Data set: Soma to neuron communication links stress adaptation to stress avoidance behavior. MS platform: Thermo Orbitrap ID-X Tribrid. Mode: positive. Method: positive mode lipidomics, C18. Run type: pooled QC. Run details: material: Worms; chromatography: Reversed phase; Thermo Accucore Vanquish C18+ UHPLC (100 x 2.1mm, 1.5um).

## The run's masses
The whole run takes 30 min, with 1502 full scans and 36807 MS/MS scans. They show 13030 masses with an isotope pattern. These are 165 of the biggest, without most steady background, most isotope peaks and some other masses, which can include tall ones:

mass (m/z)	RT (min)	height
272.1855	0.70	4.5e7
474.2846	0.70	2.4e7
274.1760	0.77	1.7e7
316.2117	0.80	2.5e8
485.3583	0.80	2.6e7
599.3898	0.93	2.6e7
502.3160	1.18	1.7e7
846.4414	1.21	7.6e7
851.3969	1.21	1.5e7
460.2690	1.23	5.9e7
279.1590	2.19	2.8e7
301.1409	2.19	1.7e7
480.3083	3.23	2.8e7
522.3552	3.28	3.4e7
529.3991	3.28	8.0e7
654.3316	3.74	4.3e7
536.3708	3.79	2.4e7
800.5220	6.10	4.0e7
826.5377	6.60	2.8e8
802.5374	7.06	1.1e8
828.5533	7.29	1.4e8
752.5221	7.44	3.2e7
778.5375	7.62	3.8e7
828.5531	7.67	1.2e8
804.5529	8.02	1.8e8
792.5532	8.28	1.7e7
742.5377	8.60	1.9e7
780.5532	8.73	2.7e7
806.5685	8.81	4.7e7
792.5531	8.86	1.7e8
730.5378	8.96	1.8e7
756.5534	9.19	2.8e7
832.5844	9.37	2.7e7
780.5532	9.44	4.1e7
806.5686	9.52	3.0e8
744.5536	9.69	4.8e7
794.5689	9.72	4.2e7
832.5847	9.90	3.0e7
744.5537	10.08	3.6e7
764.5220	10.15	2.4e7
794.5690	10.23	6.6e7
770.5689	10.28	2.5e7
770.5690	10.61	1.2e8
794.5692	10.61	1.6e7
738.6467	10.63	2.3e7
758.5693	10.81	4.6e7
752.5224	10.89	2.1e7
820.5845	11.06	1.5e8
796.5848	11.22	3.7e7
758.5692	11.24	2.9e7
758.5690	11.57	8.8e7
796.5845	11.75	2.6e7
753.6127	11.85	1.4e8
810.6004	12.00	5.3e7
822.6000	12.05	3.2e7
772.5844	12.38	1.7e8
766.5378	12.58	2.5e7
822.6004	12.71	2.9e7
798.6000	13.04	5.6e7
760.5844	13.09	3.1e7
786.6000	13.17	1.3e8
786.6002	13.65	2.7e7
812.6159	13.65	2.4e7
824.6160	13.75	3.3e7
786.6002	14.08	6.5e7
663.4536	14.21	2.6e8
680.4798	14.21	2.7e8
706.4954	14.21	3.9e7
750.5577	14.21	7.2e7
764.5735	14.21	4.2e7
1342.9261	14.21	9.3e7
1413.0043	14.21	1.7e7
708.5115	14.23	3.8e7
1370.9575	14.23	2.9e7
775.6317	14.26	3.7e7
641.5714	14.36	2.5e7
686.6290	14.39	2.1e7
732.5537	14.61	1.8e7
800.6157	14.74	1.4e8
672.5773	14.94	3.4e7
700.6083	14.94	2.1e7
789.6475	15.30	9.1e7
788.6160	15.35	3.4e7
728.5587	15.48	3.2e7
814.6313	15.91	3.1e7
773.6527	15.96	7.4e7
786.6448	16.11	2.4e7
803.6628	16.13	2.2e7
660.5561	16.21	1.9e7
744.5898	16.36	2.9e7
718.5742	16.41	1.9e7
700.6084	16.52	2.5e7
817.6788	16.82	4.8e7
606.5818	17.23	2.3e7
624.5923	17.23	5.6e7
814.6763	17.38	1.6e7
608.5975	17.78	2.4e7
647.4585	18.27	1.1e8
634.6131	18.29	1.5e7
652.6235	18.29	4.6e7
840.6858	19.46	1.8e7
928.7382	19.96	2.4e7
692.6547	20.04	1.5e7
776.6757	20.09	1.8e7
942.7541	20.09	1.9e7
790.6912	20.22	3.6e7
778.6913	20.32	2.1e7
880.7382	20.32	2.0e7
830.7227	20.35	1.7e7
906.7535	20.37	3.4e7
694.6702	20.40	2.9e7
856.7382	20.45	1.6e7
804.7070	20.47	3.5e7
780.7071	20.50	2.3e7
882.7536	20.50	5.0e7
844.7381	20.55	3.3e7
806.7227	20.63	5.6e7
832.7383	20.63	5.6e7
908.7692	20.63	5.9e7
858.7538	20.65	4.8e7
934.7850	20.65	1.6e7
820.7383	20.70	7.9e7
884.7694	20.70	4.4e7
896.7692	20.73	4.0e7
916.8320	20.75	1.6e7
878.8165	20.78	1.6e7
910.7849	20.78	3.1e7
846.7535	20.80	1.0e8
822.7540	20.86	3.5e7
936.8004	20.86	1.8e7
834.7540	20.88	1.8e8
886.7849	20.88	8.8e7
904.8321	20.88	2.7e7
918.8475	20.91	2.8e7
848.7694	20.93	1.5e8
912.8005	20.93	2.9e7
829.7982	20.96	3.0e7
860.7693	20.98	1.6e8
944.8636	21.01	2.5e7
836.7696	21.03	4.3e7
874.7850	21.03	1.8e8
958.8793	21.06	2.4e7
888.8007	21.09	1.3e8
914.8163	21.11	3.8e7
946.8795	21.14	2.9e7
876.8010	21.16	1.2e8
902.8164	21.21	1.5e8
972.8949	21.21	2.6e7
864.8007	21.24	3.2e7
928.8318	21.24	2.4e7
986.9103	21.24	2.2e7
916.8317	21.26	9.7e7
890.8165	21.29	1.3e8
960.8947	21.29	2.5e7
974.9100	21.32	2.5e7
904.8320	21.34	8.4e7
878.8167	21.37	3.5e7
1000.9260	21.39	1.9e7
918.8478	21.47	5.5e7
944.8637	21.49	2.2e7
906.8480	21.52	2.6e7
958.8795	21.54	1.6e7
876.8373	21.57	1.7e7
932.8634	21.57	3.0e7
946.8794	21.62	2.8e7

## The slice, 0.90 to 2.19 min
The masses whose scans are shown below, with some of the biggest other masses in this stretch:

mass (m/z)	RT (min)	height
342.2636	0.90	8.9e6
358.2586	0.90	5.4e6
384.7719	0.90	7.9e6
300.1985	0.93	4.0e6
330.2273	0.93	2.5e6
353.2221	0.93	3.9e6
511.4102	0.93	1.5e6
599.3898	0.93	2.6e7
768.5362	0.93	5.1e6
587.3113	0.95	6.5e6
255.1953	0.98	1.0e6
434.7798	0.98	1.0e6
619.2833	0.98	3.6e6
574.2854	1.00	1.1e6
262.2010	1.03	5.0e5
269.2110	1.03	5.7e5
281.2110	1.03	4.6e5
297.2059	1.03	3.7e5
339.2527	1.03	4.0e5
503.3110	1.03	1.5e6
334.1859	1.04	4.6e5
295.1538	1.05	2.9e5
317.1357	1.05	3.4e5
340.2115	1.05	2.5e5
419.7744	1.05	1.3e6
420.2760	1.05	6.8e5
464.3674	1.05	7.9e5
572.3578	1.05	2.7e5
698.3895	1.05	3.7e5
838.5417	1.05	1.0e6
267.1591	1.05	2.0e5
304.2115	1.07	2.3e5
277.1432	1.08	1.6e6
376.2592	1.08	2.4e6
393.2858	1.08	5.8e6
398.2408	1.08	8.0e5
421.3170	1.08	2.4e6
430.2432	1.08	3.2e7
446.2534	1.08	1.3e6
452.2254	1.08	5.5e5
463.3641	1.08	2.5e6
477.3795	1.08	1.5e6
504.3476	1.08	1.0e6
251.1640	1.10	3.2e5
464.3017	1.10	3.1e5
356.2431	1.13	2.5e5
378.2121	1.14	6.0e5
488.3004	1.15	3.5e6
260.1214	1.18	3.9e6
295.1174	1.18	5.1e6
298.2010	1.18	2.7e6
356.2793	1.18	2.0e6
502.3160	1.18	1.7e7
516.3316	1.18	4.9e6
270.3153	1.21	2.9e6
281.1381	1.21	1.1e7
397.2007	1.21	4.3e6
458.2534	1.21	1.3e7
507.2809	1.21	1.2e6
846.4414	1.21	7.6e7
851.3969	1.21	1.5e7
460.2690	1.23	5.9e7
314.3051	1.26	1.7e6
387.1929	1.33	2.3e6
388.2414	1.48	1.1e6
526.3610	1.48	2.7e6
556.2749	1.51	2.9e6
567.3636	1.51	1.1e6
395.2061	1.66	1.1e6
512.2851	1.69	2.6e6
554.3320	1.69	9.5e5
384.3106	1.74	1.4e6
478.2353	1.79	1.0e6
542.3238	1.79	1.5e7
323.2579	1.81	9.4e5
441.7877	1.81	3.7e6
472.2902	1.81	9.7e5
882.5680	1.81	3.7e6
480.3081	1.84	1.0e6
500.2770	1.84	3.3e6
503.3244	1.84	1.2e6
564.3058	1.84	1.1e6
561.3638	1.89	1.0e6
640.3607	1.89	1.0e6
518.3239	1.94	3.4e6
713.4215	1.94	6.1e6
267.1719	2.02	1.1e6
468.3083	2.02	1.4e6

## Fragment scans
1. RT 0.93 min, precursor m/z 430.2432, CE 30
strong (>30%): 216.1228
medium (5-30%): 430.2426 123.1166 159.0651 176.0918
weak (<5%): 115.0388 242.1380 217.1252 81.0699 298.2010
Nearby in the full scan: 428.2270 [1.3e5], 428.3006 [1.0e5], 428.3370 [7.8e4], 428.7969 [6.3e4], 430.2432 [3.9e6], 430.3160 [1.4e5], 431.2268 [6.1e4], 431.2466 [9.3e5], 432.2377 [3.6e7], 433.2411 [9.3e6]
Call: Composition C21H36NO8+; not identified further. (p = 0.99). Class: Carboxylic acids and derivatives.
Peak assignments:
  m/z 115.0388 C5H7O3+
  m/z 123.1166 C9H15+
  m/z 159.0651 C7H11O4+
  m/z 176.0918 C7H14NO4+
  m/z 216.1228 C10H18NO4+
  m/z 242.1380 C12H20NO4+
  m/z 430.2426 C21H36NO8+ (precursor)

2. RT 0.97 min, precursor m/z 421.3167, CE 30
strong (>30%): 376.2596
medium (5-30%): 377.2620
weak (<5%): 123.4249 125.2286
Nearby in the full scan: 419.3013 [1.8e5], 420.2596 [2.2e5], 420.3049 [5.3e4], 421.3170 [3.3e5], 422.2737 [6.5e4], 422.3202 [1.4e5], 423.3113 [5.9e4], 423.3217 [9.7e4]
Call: Tentative composition C23H41N4O3+. (p = 0.51).
Peak assignments:
  m/z 376.2596 C21H34N3O3+ (loss of C2H7N)

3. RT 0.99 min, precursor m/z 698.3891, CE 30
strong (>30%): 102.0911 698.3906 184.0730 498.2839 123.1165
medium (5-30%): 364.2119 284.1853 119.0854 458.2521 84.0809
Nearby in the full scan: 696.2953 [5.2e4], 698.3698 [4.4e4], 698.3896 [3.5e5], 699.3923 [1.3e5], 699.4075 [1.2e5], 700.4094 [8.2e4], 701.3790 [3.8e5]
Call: Formula candidates: C39H56NO10+, score 0.66. If right, neutral C39H55NO10, [M+H]+. Under C39H56NO10+: fragment formulas: 498.2839 C29H40NO6+, 458.2521 C26H36NO6+, 364.2119 C20H30NO5+, 284.1853 C15H26NO4+, 123.1165 C9H15+, 119.0854 C9H11+, 102.0911 C5H12NO+, 84.0809 C5H10N+. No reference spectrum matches.

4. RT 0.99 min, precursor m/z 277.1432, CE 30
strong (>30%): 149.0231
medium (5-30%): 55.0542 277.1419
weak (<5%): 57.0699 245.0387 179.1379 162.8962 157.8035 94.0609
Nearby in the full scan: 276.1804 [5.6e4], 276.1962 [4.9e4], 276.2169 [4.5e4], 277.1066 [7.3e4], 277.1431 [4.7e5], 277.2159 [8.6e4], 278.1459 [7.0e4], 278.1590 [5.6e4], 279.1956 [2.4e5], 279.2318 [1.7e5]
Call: C16H21O4+; most likely C16H20O4 as [M+H]+. No structure assigned. (p = 0.71). Class: Benzene and substituted derivatives.
Peak assignments:
  m/z 55.0542 C4H7+
  m/z 57.0699 C4H9+
  m/z 149.0231 C8H5O3+
  m/z 277.1419 C16H21O4+ (precursor)
Possible structures for C16H20O4 [M+H]+ (probability):
  9% Phthalic acid, isobutyl 2-methylallyl ester, C=C(C)COC(=O)c1ccccc1C(=O)OCC(C)C
  4% C=C(C)COC(=O)c1ccccc1C(=O)OCCCC (in silico)
  87% other

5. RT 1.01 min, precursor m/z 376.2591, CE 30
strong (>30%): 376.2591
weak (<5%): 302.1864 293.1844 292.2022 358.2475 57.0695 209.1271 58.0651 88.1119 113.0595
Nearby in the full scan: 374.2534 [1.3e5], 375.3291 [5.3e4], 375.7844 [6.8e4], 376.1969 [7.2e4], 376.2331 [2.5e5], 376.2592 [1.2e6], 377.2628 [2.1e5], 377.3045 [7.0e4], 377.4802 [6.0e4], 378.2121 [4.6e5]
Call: Elutes with scan 2, whose fragments include this mass, so it may be a piece broken off in the ion source. Without that clue: [M+H]+ of C21H33N3O3, probably CC(C)(C)C(=O)Nc1cc(NC(=O)C(C)(C)C)cc(NC(=O)C(C)(C)C)c1. (p = 0.74).
Peak assignments:
  m/z 57.0695 C4H9+
  m/z 58.0651 C3H8N+
  m/z 88.1119 C5H14N+
  m/z 113.0595 C6H9O2+
  m/z 209.1271 C11H17N2O2+
  m/z 292.2022 C16H26N3O2+ (loss of C5H8O)
  m/z 302.1864 C17H24N3O2+ (loss of C4H10O)
  m/z 358.2475 C21H32N3O2+ (loss of H2O)
  m/z 376.2591 C21H34N3O3+ (precursor)
Possible structures for C21H33N3O3 [M+H]+ (probability):
  74% CC(C)(C)C(=O)Nc1cc(NC(=O)C(C)(C)C)cc(NC(=O)C(C)(C)C)c1
  26% other

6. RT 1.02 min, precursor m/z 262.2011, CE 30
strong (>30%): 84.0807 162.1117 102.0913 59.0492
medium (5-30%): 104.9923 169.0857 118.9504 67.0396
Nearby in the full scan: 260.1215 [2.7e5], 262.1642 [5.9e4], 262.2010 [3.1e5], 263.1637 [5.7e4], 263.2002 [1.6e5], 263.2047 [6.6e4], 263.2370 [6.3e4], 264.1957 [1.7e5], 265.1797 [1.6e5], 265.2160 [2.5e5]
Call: Tentative composition C13H28NO4+. (p = 0.81).
Peak assignments:
  m/z 59.0492 C3H7O+
  m/z 84.0807 C5H10N+
  m/z 102.0913 C5H12NO+
  m/z 162.1117 C7H16NO3+

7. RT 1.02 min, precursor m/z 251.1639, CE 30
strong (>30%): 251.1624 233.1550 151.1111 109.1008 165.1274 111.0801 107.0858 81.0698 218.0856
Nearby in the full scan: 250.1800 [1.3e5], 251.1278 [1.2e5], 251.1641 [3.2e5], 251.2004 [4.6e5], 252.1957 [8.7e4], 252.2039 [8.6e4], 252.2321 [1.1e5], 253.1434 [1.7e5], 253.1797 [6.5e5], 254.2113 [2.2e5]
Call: Composition C15H23O3+; not identified further. (p = 0.98) The spectrum may be mixed.
Peak assignments:
  m/z 81.0698 C6H9+
  m/z 107.0858 C8H11+
  m/z 109.1008 C8H13+
  m/z 111.0801 C7H11O+
  m/z 151.1111 C10H15O+
  m/z 165.1274 C11H17O+ (loss of C4H6O2)
  m/z 251.1624 C15H23O3+ (precursor)
Possible structures for C15H22O3 [M+H]+ (probability):
  28% CC=CC1OC(=O)C2(CCCCC2)C(=O)C1(C)C
  5% Cladosacid, CC(=CC(=O)O)CCC1C(C)=CC(=O)CC1(C)C
  67% other

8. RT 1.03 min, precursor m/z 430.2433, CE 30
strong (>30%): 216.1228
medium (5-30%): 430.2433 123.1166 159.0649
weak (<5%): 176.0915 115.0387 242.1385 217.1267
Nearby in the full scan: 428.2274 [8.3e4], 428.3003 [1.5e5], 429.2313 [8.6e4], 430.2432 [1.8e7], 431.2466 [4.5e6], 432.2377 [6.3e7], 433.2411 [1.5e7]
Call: Composition C21H36NO8+; not identified further. (p = 0.99). Class: Carboxylic acids and derivatives.
Peak assignments:
  m/z 115.0387 C5H7O3+
  m/z 123.1166 C9H15+
  m/z 159.0649 C7H11O4+
  m/z 176.0915 C7H14NO4+
  m/z 216.1228 C10H18NO4+
  m/z 242.1385 C12H20NO4+
  m/z 430.2433 C21H36NO8+ (precursor)

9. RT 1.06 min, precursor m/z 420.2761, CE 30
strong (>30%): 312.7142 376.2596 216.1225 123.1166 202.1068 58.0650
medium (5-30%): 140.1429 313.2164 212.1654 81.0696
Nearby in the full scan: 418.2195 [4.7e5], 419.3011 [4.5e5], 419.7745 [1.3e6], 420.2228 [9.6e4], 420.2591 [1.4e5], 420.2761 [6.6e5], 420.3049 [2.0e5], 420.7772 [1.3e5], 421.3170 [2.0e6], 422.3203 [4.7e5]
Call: By mass alone: 140.1429 C9H18N+, 123.1166 C9H15+, 81.0696 C6H9+, 58.0650 C3H8N+. Formula: undetermined. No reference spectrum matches. The spectrum may be mixed.

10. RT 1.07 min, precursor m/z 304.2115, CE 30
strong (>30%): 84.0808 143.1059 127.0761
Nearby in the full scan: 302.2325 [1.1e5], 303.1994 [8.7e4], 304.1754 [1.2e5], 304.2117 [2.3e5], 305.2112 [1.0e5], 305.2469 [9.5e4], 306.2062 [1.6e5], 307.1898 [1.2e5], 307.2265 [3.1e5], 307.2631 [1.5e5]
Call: Tentative composition C15H30NO5+. This scan alone may not settle the call. (p = 0.80).
Peak assignments:
  m/z 84.0808 C5H10N+
  m/z 127.0761 C7H11O2+
  m/z 143.1059 C8H15O2+

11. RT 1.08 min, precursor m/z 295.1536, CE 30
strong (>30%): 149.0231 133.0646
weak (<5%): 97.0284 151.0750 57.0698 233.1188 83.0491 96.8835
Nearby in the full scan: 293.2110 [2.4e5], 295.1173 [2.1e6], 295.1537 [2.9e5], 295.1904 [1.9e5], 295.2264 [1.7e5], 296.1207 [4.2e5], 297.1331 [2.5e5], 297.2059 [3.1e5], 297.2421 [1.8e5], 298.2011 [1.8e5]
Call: C16H23O5+; most likely C16H22O5 as [M+H]+. No structure assigned. (p = 0.72) Class: Benzene and substituted derivatives. The spectrum may be mixed.
Peak assignments:
  m/z 97.0284 C5H5O2+
  m/z 133.0646 C9H9O+
  m/z 149.0231 C8H5O3+
Possible structures for C16H22O5 [M+H]+ (probability):
  16% Mono(2-ethyl-5-hydroxyhexyl)phthalate, CCC(CCC(C)O)COC(=O)c1ccccc1C(=O)O
  3% butyl 2-butylperoxycarbonylbenzoate, CCCCOOC(=O)c1ccccc1C(=O)OCCCC
  81% other

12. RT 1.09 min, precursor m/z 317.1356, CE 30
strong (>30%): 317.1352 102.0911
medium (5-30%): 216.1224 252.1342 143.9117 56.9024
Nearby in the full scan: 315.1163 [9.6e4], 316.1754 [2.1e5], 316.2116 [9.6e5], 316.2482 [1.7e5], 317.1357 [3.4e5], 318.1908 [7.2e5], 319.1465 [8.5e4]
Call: Tentative composition C16H22NaO5+. This ion alone may not settle the call.

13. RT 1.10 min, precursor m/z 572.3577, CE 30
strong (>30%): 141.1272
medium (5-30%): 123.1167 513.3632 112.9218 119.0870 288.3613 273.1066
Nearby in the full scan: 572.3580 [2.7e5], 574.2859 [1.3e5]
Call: By mass alone: 141.1272 C9H17O+, 123.1167 C9H15+. Formula: undetermined. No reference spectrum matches.

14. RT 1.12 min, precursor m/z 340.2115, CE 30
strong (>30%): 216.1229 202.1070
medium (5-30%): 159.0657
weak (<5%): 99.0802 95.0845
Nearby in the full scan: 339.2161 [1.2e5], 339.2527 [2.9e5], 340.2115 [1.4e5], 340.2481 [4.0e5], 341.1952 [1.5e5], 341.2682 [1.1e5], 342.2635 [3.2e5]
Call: Tentative composition C18H30NO5+. (p = 0.53) The spectrum may be mixed.
Peak assignments:
  m/z 95.0845 C7H11+
  m/z 99.0802 C6H11O+
  m/z 159.0657 C7H11O4+
  m/z 202.1070 C9H16NO4+
  m/z 216.1229 C10H18NO4+

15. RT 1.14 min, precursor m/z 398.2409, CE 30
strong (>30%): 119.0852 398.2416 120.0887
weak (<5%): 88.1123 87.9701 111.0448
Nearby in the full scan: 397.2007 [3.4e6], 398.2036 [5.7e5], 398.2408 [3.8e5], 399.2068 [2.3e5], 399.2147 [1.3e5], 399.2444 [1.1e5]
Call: Comes out with scan 5, and together they fit one molecule, C21H33N3O3, as [M+H]+ there and [M+Na]+ here. That would make the ion C21H33N3NaO3+.
Peak assignments:
  m/z 119.0852 C9H11+
  m/z 398.2416 C21H33N3NaO3+ (precursor)

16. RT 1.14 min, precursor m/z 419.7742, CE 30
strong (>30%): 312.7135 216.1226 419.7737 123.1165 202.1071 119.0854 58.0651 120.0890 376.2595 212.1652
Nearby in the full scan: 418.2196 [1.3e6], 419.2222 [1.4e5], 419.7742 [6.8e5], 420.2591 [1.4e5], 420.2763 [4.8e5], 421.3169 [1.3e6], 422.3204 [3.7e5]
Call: By mass alone: 123.1165 C9H15+, 119.0854 C9H11+, 58.0651 C3H8N+. Formula: undetermined. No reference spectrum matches. The spectrum may be mixed.

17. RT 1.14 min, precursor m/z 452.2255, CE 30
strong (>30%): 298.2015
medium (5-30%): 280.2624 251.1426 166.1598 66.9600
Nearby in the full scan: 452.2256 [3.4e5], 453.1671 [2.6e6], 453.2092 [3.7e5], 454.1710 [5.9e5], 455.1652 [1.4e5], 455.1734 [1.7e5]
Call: C21H35NNaO8+; most likely C21H35NO8 as [M+Na]+. No structure assigned. This scan alone may not settle the call. (p = 0.73).
Peak assignments:
  m/z 251.1426 C18H19O+
  m/z 280.2624 C18H34NO+
  m/z 298.2015 C16H28NO4+
Possible structures for C21H35NO8 [M+Na]+ (probability):
  37% COC(=O)CCC(=O)OCCN1C(C)(C)CC(OC(=O)CCC(=O)OC)CC1(C)C
  63% other

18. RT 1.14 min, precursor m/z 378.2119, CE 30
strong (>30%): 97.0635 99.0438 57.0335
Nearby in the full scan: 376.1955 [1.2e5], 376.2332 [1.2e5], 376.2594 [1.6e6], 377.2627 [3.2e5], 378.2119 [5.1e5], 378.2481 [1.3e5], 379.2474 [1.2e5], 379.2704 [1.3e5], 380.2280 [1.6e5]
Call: C17H32NO8+; most likely C17H28O8 as [M+NH4]+. No structure assigned. This scan alone may not settle the call. (p = 0.86).
Peak assignments:
  m/z 57.0335 C3H5O+
  m/z 99.0438 C5H7O2+
Possible structures for C17H28O8 [M+NH4]+ (probability):
  34% C(OCC(COCC1CO1)(COCC1CO1)COCC1CO1)C1CO1
  5% CCC(=O)OCC(COC(=O)CC)(COC(=O)CC)COC(=O)CC
  61% other

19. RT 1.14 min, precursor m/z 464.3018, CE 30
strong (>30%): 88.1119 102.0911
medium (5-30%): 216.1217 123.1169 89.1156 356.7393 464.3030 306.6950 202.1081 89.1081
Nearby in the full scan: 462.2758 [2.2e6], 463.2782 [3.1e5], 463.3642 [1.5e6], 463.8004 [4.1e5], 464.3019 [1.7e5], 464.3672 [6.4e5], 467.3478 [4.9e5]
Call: By mass alone: 123.1169 C9H15+, 102.0911 C5H12NO+, 88.1119 C5H14N+. Formula: undetermined. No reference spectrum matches. The spectrum may be mixed.

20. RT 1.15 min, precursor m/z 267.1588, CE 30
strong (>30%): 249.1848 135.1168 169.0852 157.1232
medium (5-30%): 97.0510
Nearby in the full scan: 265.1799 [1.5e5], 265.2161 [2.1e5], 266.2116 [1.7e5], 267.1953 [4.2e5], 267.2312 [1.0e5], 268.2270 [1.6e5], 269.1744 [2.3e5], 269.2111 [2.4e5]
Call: Composition C15H23O4+; not identified further. This scan alone may not settle the call.

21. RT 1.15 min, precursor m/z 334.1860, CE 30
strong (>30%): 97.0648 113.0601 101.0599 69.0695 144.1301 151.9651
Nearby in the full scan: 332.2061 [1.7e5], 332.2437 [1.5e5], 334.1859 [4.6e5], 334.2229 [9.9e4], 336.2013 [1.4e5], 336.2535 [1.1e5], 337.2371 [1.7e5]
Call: Composition C15H28NO7+; not identified further. This scan alone may not settle the call. (p = 0.92).
Peak assignments:
  m/z 69.0695 C5H9+
  m/z 97.0648 C6H9O+
  m/z 101.0599 C5H9O2+
  m/z 113.0601 C6H9O2+

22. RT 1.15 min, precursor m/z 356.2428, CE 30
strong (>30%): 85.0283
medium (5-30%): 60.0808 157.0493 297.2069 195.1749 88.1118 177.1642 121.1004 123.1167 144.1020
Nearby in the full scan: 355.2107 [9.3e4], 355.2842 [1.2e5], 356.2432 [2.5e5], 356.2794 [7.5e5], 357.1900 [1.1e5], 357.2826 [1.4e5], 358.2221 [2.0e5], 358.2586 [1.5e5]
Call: Composition C19H34NO5+; not identified further. (p = 1.00). Class: Fatty Acyls.
Peak assignments:
  m/z 60.0808 C3H10N+
  m/z 85.0283 C4H5O2+
  m/z 88.1118 C5H14N+
  m/z 121.1004 C9H13+
  m/z 123.1167 C9H15+
  m/z 144.1020 C7H14NO2+
  m/z 157.0493 C7H9O4+
  m/z 177.1642 C13H21+
  m/z 195.1749 C13H23O+

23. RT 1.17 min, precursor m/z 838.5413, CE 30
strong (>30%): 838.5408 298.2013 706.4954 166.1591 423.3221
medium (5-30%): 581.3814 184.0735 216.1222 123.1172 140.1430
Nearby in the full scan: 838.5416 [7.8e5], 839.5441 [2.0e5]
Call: By mass alone: 166.1591 C11H20N+, 140.1430 C9H18N+. Formula: undetermined. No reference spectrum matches.

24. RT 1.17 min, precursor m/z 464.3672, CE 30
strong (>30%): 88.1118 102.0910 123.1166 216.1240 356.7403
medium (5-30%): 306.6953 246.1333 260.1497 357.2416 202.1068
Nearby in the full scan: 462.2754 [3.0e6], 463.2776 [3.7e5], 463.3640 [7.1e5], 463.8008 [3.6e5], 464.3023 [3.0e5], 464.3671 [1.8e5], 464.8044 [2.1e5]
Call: By mass alone: 123.1166 C9H15+, 102.0910 C5H12NO+, 88.1118 C5H14N+. Formula: undetermined. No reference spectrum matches. The spectrum may be mixed.

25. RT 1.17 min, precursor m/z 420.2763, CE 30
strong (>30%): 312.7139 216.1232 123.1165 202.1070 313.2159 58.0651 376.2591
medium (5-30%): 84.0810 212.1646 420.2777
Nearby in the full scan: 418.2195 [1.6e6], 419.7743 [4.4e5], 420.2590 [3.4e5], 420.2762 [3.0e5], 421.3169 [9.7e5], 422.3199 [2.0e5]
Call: By mass alone: 123.1165 C9H15+, 84.0810 C5H10N+, 58.0651 C3H8N+. Often a marker: 84.0810 (lysine or pipecolate immonium); isomers are possible. Formula: undetermined. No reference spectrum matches. The spectrum may be mixed.

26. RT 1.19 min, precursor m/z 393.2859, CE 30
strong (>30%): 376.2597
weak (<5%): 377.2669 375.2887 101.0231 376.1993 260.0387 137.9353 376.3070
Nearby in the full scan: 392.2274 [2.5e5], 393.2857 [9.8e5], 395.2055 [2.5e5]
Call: Comes out with scan 5, and together they fit one molecule, C21H33N3O3, as [M+H]+ there and [M+NH4]+ here. That would make the ion C21H37N4O3+.
Peak assignments:
  m/z 376.2597 C21H34N3O3+ (loss of NH3)

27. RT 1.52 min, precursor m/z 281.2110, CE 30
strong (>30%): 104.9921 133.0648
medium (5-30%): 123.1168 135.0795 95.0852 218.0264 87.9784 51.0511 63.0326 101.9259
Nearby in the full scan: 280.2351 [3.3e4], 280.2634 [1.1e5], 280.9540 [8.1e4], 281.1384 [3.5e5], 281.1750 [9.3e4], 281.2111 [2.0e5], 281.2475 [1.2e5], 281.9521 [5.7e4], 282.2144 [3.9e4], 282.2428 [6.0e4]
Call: Tentative composition C17H29O3+. This scan alone may not settle the call. Much of the strong signal is not assigned to this ion. The spectrum may be mixed.

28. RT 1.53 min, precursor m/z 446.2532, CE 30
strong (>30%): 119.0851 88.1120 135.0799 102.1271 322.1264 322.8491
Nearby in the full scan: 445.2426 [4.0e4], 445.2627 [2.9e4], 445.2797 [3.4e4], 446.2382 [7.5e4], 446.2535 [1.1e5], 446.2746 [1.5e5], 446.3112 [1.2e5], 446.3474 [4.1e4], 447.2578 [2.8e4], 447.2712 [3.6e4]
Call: Tentative composition C25H36NO6+. This ion alone may not settle the call. (p = 0.86) The spectrum may be mixed.
Peak assignments:
  m/z 88.1120 C5H14N+
  m/z 102.1271 C6H16N+
  m/z 119.0851 C9H11+
  m/z 135.0799 C9H11O+

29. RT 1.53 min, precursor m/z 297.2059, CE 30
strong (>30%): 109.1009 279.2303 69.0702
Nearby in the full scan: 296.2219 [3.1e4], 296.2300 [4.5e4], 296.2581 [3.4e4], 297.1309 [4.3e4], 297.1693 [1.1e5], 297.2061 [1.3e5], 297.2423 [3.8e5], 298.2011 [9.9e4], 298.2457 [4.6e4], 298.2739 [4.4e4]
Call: Tentative composition C17H29O4+. (p = 0.54) The spectrum may be mixed.
Peak assignments:
  m/z 69.0702 C5H9+
  m/z 109.1009 C8H13+

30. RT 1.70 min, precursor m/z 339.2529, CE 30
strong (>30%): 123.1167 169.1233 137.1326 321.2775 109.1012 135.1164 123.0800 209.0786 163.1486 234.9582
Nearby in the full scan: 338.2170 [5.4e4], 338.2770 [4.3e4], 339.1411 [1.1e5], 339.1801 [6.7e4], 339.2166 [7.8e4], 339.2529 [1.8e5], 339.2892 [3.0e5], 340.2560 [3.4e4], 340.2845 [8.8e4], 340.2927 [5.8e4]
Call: Composition C20H35O4+; not identified further. (p = 0.92).
Peak assignments:
  m/z 109.1012 C8H13+
  m/z 123.0800 C8H11O+
  m/z 123.1167 C9H15+
  m/z 135.1164 C10H15+
  m/z 137.1326 C10H17+
  m/z 163.1486 C12H19+

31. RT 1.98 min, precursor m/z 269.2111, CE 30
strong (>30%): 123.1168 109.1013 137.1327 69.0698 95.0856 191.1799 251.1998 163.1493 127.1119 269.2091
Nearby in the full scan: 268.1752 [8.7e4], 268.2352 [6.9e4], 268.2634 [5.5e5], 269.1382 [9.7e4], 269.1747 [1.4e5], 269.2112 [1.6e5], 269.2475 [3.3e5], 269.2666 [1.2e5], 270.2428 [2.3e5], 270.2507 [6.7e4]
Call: Composition C16H29O3+; not identified further. (p = 0.98).
Peak assignments:
  m/z 69.0698 C5H9+
  m/z 95.0856 C7H11+
  m/z 109.1013 C8H13+
  m/z 123.1168 C9H15+
  m/z 127.1119 C8H15O+
  m/z 137.1327 C10H17+
  m/z 191.1799 C14H23+ (loss of C2H6O3)
  m/z 251.1998 C16H27O2+ (loss of H2O)
  m/z 269.2091 C16H29O3+ (precursor)

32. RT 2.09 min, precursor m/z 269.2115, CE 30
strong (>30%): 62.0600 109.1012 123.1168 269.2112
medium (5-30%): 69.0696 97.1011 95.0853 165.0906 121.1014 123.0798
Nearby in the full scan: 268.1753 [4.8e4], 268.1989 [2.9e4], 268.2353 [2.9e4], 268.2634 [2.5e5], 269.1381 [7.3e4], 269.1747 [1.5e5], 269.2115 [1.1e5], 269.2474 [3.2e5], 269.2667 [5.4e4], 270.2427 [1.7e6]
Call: Tentative composition C16H29O3+. (p = 0.55) The spectrum may be mixed.
Peak assignments:
  m/z 69.0696 C5H9+
  m/z 95.0853 C7H11+
  m/z 97.1011 C7H13+
  m/z 109.1012 C8H13+
  m/z 121.1014 C9H13+
  m/z 123.0798 C8H11O+
  m/z 123.1168 C9H15+
  m/z 269.2112 C16H29O3+ (precursor)

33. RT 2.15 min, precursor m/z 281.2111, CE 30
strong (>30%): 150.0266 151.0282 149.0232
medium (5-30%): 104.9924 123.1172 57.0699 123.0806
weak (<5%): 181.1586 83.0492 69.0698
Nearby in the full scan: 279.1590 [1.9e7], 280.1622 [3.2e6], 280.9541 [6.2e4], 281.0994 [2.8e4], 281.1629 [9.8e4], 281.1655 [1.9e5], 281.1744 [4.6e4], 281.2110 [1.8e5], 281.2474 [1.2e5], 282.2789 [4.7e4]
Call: By mass alone: 123.0806 C8H11O+, 57.0699 C4H9+. Formula: undetermined. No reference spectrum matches. The spectrum may be mixed.

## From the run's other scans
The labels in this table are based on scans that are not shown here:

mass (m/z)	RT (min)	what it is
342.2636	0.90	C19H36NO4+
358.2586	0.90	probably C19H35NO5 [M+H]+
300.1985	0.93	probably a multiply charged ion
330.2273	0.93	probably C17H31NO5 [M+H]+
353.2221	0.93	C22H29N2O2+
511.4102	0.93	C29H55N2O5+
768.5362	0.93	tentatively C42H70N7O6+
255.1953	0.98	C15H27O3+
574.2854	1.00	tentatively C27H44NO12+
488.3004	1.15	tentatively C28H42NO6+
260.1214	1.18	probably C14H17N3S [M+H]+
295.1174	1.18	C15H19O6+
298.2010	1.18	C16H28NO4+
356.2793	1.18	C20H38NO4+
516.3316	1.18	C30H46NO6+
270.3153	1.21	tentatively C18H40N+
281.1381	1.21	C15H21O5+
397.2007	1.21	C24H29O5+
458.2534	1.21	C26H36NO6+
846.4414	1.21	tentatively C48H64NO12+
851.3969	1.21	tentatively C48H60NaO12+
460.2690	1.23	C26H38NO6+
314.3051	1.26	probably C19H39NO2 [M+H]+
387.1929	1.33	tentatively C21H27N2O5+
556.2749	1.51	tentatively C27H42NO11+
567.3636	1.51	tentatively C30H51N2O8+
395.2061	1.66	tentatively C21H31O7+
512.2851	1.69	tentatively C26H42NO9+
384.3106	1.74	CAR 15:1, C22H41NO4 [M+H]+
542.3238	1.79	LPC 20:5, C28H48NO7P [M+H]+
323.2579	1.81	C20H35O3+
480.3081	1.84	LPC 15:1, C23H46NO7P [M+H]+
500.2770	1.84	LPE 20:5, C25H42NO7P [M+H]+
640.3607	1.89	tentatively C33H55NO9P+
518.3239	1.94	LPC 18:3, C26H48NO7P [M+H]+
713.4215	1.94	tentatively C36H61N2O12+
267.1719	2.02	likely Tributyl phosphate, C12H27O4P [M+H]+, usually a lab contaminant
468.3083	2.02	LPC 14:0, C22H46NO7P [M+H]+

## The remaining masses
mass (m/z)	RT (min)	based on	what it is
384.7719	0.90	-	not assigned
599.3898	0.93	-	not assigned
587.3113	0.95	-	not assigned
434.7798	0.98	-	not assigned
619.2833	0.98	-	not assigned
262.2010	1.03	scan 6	tentatively C13H28NO4+
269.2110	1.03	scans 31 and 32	C16H29O3+
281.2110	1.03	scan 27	tentatively C17H29O3+ (the spectrum may be mixed)
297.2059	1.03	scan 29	tentatively C17H29O4+ (the spectrum may be mixed)
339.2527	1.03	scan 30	C20H35O4+
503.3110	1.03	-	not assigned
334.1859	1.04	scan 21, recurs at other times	probably C15H28NO7+ (perhaps background, or a peak's tail)
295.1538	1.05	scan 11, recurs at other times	probably C16H22O5 [M+H]+ (the spectrum may be mixed) (perhaps background, or a peak's tail)
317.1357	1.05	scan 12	tentatively C16H22NaO5+
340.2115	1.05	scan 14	tentatively C18H30NO5+ (the spectrum may be mixed)
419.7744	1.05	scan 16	not assigned
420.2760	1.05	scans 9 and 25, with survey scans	probably an isotope peak of 419.7744
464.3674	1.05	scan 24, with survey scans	probably an isotope peak of 463.3641
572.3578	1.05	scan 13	not assigned
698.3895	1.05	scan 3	not assigned
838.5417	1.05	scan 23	not assigned
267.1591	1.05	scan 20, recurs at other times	probably C15H23O4+ (perhaps background, or a peak's tail)
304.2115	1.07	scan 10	tentatively C15H30NO5+
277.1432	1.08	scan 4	probably C16H20O4 [M+H]+
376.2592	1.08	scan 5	likely CC(C)(C)C(=O)Nc1cc(NC(=O)C(C)(C)C)cc(NC(=O)C(C)(C)C)c1, C21H33N3O3 [M+H]+, usually a lab contaminant
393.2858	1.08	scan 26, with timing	probably [M+NH4]+ of the molecule that gives 376.2592 (C21H33N3O3), usually a lab contaminant
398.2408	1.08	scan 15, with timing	probably [M+Na]+ of the molecule that gives 376.2592 (C21H33N3O3), usually a lab contaminant
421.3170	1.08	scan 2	tentatively C23H41N4O3+
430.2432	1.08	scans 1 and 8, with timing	probably [M+H]+ of the molecule that gives 452.2254 (C21H35NO8)
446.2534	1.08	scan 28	tentatively C25H36NO6+ (the spectrum may be mixed)
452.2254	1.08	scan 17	probably C21H35NO8 [M+Na]+
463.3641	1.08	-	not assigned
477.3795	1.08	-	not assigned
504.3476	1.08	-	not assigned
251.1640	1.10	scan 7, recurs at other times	C15H23O3+ (the spectrum may be mixed) (perhaps background, or a peak's tail)
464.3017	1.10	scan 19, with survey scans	probably an isotope peak of 463.8008
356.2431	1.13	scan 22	C19H34NO5+
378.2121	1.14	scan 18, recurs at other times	probably C17H28O8 [M+NH4]+ (perhaps background, or a peak's tail)
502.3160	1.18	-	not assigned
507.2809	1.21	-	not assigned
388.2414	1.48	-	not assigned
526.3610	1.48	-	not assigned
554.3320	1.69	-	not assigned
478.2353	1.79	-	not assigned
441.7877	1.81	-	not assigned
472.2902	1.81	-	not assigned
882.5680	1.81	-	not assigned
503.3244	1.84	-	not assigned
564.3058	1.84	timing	probably [M+Na]+ of the molecule that gives 542.3238 (LPC 20:5)
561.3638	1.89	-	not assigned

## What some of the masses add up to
- At 1.08 min, 3 masses probably come from one molecule, likely CC(C)(C)C(=O)Nc1cc(NC(=O)C(C)(C)C)cc(NC(=O)C(C)(C)C)c1 (C21H33N3O3), usually a lab contaminant: 376.2592 [M+H]+, 398.2408 [M+Na]+ and 393.2858 [M+NH4]+.
- At 1.08 min, 2 masses probably come from one molecule, C21H35NO8: 452.2254 [M+Na]+ and 430.2432 [M+H]+.
- At 1.79 min, 2 masses probably come from one molecule, LPC 20:5 (C28H48NO7P): 542.3238 [M+H]+ and 564.3058 [M+Na]+.